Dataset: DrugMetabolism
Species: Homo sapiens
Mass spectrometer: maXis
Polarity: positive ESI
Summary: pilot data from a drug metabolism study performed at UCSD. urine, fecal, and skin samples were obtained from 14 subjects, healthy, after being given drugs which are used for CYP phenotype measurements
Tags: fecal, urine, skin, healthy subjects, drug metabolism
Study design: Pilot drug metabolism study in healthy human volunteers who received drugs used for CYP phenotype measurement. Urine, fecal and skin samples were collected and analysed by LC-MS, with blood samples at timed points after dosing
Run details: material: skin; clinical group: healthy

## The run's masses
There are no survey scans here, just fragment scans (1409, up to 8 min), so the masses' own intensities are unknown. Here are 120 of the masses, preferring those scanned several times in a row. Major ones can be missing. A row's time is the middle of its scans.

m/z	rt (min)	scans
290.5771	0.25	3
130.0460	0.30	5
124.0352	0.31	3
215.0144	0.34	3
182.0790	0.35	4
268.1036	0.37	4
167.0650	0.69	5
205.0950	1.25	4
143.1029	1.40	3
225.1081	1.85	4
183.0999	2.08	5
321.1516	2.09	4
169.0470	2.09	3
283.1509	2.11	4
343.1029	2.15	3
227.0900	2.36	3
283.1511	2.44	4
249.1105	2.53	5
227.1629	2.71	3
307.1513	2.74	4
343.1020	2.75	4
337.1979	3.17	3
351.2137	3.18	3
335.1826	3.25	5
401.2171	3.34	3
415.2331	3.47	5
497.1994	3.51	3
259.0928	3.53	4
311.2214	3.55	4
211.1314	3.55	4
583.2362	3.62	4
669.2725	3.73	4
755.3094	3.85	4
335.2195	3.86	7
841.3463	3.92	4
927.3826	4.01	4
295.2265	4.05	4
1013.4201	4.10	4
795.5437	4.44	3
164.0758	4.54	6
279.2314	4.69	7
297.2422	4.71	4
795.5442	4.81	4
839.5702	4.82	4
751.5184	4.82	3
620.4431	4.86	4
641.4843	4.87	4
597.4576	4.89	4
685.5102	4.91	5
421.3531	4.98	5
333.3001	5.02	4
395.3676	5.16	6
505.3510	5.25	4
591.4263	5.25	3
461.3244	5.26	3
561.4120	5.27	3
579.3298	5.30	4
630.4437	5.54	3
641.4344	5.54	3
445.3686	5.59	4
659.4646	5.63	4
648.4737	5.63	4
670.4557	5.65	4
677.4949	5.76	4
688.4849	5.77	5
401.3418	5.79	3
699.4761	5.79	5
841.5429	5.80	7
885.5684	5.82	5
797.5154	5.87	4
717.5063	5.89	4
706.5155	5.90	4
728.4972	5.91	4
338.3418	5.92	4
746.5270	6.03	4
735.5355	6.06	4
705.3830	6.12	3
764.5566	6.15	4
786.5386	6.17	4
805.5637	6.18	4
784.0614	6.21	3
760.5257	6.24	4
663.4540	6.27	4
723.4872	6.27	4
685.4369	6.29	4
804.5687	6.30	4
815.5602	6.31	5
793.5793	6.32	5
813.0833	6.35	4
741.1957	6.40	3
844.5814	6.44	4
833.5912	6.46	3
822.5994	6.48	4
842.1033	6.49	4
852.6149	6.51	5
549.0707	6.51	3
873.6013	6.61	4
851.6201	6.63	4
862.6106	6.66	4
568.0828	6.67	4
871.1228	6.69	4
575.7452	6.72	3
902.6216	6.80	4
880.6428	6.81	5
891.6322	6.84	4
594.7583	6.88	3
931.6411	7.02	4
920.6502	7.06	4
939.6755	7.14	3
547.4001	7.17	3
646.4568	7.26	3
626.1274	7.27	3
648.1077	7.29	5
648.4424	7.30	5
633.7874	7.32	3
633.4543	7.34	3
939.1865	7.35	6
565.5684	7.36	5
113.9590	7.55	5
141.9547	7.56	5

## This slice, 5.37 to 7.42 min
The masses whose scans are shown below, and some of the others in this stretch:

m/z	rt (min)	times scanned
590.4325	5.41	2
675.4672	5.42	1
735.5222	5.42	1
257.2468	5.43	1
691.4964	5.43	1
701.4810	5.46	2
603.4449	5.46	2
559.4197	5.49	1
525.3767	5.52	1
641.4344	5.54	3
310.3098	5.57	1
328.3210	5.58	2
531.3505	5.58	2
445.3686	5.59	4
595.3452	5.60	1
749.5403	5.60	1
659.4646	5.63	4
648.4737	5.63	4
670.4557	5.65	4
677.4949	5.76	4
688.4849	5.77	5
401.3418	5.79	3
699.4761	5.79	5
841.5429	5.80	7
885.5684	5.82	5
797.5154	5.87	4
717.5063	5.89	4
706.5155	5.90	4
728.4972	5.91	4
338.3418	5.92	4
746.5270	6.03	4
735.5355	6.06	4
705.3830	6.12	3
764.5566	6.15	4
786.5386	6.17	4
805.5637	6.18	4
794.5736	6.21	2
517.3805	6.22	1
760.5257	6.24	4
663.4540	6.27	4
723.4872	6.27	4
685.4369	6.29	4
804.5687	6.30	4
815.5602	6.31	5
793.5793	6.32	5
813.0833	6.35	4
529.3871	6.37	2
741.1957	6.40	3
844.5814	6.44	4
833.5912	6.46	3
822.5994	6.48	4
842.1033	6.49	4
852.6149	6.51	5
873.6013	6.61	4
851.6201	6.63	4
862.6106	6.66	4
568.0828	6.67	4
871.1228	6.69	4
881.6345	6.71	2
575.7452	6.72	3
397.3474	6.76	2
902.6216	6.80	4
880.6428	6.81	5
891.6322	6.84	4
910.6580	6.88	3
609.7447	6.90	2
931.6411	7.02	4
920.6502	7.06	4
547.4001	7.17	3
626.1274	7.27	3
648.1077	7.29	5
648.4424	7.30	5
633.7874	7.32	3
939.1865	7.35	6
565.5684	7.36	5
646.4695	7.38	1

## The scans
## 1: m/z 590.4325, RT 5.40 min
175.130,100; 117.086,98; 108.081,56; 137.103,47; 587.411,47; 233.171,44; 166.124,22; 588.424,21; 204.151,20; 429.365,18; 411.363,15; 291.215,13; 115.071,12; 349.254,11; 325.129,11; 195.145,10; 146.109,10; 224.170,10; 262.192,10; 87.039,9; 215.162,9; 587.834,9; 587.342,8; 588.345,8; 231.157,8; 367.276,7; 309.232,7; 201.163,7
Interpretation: Small ions: 166.124 C10H16NO+, 108.081 C7H10N+.

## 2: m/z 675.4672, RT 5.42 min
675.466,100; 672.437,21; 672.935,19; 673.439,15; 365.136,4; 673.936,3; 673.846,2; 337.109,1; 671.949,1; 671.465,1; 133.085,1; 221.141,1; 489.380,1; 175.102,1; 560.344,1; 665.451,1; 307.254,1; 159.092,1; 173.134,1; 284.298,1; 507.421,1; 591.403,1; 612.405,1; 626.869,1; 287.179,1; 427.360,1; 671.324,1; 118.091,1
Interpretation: Tentative composition C34H68NaO11+.

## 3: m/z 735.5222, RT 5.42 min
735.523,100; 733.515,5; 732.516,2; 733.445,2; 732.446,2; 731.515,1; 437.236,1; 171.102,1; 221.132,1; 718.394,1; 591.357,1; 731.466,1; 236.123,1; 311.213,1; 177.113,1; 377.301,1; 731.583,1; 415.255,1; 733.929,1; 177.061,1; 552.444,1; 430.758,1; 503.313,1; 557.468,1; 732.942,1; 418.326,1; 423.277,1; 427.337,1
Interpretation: Tentative composition C37H76NaO12+. Another ion of the same compound would help confirm this.

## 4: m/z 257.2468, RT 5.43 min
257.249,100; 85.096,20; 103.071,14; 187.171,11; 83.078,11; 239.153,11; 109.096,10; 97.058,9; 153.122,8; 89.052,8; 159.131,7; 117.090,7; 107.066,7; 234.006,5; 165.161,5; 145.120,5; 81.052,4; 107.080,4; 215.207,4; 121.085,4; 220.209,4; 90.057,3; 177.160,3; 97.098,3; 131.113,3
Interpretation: Ion formula C16H33O2+; adduct and structure open. A better scan would help confirm this.

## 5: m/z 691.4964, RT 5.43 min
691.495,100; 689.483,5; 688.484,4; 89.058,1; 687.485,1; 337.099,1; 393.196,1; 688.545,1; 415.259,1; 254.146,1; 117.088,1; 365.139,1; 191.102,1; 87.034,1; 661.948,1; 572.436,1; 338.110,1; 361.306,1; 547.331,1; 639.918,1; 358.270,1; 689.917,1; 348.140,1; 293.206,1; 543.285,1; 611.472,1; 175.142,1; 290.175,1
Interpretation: Tentative composition C35H72NaO11+. Another ion of the same compound would help confirm this.

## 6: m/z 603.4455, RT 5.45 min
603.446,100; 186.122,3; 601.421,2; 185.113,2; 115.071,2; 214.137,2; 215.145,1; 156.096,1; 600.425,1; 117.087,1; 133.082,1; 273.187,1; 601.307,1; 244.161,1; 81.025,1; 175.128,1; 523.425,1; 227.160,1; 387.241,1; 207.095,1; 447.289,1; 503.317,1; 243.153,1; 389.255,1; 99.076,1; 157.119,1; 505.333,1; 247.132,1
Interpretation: Ion formula C31H64NaO9+; adduct and structure open. Another ion of the same compound would help confirm this.

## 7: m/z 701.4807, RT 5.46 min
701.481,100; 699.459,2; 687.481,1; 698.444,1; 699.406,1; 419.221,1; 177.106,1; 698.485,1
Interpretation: Tentative composition C36H70NaO11+. A better scan would help confirm this.

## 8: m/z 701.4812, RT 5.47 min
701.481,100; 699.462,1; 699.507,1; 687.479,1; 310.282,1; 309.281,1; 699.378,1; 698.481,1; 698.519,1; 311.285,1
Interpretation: Tentative composition C36H70NaO11+. A better scan would help confirm this.

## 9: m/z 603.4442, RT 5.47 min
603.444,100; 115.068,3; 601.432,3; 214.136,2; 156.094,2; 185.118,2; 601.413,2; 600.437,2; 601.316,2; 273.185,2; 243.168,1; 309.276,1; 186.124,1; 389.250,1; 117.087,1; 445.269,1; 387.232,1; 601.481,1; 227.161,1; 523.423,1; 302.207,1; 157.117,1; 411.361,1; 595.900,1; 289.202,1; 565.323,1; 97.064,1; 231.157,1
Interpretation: Ion formula C31H64NaO9+; adduct and structure open. Another ion of the same compound would help confirm this.

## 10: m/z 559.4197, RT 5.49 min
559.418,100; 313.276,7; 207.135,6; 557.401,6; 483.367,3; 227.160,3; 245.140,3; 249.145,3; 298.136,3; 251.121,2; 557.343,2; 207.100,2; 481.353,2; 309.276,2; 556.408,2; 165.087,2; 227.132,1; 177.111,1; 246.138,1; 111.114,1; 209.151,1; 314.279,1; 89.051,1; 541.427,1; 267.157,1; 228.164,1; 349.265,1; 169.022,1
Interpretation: Tentative composition C29H60NaO8+. Another ion of the same compound would help confirm this.

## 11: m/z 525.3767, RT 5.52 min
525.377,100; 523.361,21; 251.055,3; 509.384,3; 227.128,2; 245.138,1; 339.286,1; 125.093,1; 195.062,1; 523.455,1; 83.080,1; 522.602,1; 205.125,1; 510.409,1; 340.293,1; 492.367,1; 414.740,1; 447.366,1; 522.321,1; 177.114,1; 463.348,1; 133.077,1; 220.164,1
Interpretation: Tentative composition C28H54NaO7+. A better scan would help confirm this.

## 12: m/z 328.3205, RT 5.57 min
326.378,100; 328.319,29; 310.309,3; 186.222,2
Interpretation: Tentative composition C20H42NO2+. Much of the strong signal is not assigned to this ion.

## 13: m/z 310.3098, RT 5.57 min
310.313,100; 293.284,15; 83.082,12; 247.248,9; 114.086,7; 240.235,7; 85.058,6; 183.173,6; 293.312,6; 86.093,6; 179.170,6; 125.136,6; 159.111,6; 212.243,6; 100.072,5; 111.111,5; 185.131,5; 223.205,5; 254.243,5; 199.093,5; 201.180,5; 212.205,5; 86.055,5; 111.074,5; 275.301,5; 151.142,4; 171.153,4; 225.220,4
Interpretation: Losses from the precursor: NH3 to 293.284.

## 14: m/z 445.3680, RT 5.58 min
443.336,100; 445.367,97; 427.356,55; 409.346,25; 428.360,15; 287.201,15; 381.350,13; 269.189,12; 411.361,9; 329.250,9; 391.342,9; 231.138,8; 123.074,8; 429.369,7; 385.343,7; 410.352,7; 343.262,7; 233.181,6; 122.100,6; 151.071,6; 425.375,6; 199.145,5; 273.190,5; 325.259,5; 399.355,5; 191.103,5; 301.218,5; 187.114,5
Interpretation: Tentative composition C29H49O3+.

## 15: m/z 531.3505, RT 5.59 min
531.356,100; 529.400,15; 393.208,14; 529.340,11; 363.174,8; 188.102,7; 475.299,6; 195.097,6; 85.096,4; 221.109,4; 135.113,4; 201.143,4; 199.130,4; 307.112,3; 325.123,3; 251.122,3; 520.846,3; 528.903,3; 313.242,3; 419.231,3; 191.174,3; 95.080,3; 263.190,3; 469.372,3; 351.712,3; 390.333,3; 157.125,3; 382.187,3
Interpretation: Losses from the precursor: C2H8NO4P to 390.333.

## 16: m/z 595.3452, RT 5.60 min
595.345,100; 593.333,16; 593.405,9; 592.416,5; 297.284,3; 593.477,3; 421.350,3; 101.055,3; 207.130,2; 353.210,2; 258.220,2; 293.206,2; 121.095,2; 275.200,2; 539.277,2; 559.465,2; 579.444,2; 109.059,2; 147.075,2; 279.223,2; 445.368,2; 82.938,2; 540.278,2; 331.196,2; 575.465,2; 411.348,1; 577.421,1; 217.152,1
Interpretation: Tentative composition C30H52NaO10+. Another ion of the same compound would help confirm this.

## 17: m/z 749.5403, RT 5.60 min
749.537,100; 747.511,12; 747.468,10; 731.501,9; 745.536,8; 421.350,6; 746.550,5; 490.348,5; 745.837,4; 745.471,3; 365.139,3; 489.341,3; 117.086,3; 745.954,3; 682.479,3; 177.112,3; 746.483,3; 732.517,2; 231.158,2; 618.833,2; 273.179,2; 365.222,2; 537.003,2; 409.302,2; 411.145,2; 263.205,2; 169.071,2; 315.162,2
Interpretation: Tentative composition C38H78NaO12+. Another ion of the same compound would help confirm this.

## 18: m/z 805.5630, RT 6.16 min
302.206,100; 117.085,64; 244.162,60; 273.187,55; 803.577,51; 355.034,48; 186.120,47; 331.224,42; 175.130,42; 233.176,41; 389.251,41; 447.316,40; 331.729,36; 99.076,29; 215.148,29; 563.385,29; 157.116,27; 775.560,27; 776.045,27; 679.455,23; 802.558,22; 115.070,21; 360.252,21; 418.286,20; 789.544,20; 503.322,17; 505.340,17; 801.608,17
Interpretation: Tentative composition C46H79NO8P+. What was isolated is the M+1 isotope of that ion.

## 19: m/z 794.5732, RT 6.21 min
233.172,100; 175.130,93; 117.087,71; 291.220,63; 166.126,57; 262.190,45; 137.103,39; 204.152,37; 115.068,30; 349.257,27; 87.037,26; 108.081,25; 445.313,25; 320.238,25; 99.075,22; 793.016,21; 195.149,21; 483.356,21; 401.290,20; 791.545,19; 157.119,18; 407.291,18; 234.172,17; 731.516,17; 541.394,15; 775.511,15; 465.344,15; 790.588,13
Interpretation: Tentative composition C43H82NNaO8P+. Another ion of the same compound would help confirm this.
Fragment ions: 108.081 C7H10N+; 175.130 C9H19O3+; 233.172 C12H25O4+; 320.238 C23H30N+

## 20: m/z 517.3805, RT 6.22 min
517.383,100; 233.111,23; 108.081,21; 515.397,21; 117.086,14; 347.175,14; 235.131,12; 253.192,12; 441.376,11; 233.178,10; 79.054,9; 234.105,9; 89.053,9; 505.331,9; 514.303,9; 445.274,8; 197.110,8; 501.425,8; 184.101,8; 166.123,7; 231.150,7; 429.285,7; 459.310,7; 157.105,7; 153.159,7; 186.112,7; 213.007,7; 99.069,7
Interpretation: Small ions: 166.123 C10H16NO+, 108.081 C7H10N+.

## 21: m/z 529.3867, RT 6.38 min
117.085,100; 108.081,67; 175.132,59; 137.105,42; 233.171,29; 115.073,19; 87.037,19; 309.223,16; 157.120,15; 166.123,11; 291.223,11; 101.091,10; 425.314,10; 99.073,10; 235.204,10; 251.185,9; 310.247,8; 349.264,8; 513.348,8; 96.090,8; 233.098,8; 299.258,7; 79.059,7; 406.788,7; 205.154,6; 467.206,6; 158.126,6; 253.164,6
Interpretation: Tentative composition C33H53O5+. Another ion of the same compound would help confirm this. Much of the strong signal is not assigned to this ion.

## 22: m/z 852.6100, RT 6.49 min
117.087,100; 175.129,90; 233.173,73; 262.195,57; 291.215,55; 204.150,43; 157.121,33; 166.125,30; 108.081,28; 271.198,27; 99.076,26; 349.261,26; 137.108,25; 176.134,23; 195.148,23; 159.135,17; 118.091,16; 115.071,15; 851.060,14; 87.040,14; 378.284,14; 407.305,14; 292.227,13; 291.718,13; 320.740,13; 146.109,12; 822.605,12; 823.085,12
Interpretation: Small ions: 137.108 C8H13N2+, 108.081 C7H10N+.

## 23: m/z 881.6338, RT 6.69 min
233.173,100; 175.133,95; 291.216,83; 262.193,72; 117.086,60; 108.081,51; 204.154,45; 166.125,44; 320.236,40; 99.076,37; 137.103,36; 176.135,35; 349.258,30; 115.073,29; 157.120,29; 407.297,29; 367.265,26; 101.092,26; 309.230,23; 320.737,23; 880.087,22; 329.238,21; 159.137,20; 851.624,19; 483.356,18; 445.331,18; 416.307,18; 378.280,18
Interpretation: Losses from the precursor: CH2O to 851.624. Small ions: 108.081 C7H10N+.

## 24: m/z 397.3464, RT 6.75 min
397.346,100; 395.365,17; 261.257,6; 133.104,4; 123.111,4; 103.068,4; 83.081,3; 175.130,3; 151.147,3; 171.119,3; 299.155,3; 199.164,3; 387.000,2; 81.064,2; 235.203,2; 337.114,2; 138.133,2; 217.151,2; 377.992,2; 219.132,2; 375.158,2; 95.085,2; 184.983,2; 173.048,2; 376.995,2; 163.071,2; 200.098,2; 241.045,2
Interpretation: Tentative composition C28H45O+. A better scan would help confirm this.

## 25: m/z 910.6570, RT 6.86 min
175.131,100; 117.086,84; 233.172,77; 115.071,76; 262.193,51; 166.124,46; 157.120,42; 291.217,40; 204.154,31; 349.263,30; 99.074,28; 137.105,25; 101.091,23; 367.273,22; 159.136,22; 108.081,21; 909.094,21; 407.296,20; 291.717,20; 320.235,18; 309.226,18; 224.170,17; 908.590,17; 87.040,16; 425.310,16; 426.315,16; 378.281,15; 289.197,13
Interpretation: Small ions: 166.124 C10H16NO+, 108.081 C7H10N+.

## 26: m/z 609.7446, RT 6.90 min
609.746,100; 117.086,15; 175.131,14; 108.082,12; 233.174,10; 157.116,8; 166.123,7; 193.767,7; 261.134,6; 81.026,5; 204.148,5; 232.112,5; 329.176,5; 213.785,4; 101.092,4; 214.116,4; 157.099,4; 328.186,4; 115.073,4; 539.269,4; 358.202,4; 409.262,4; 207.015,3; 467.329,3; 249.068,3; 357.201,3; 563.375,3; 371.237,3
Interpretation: Small ions: 166.123 C10H16NO+, 108.082 C7H10N+.

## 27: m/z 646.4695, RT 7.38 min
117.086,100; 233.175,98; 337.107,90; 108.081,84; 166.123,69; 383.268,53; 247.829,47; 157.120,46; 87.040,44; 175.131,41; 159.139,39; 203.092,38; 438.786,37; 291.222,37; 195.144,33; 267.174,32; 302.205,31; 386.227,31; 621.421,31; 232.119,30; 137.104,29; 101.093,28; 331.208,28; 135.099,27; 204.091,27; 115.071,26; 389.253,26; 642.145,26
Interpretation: Small ions: 108.081 C7H10N+.

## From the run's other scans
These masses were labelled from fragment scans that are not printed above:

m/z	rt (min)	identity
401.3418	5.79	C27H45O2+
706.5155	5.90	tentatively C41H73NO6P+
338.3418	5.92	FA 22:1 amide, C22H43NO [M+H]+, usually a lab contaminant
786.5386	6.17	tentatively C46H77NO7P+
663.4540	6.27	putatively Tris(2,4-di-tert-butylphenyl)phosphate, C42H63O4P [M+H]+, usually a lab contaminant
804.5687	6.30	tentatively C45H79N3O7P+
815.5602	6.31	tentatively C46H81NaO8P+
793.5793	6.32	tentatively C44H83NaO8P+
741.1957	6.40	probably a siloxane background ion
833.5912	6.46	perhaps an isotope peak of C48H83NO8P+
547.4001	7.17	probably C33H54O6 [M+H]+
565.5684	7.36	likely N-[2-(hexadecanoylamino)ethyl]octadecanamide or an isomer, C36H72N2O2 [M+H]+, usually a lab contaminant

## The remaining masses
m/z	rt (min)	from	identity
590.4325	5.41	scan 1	unlabelled
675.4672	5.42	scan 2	tentatively C34H68NaO11+
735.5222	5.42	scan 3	tentatively C37H76NaO12+
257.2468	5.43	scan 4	probably C16H33O2+
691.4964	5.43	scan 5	tentatively C35H72NaO11+
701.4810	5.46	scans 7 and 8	tentatively C36H70NaO11+
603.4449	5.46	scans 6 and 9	probably C31H64NaO9+
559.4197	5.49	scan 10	tentatively C29H60NaO8+
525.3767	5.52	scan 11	tentatively C28H54NaO7+
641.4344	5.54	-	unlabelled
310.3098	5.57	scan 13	unlabelled
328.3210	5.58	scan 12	tentatively C20H42NO2+ (the spectrum may be mixed)
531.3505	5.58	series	likely an ethoxylated polymer, in a series 44.026 Da apart in neutral mass
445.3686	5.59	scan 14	tentatively C29H49O3+
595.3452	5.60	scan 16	tentatively C30H52NaO10+
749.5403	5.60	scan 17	tentatively C38H78NaO12+
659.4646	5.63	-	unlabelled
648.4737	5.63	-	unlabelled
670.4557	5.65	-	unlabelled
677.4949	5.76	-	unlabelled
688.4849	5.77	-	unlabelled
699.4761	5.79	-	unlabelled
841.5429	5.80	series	likely an ethoxylated polymer, in a series 44.026 Da apart in neutral mass
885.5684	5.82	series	likely an ethoxylated polymer, in a series 44.026 Da apart in neutral mass
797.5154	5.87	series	likely an ethoxylated polymer, in a series 44.026 Da apart in neutral mass
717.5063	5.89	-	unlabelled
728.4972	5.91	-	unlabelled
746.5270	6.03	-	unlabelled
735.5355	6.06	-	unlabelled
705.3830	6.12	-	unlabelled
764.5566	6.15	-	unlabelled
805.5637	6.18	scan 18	perhaps an isotope peak of C46H79NO8P+
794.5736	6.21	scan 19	tentatively C43H82NNaO8P+
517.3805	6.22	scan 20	unlabelled
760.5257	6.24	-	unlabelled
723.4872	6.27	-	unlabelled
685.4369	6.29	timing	probably [M+Na]+ of the molecule that gives 663.4540 (putatively Tris(2,4-di-tert-butylphenyl)phosphate), usually a lab contaminant
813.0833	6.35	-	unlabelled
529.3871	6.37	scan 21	tentatively C33H53O5+ (the spectrum may be mixed)
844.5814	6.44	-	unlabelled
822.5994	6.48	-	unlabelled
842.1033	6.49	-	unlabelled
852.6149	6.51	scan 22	unlabelled
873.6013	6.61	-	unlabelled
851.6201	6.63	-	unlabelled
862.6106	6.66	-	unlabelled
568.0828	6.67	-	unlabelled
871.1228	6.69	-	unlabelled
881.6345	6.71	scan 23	unlabelled
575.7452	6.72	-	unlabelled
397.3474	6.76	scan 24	tentatively C28H45O+
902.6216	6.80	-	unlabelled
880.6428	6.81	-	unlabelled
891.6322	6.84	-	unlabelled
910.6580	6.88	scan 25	unlabelled
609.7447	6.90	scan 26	unlabelled
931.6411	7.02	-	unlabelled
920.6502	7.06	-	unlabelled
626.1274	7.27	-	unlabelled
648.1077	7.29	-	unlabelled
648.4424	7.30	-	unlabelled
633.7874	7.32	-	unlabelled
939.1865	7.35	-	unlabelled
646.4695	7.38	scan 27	unlabelled

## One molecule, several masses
- At 6.27 min, 2 masses probably come from one molecule, putatively Tris(2,4-di-tert-butylphenyl)phosphate (C42H63O4P), usually a lab contaminant: 663.4540 [M+H]+ and 685.4369 [M+Na]+.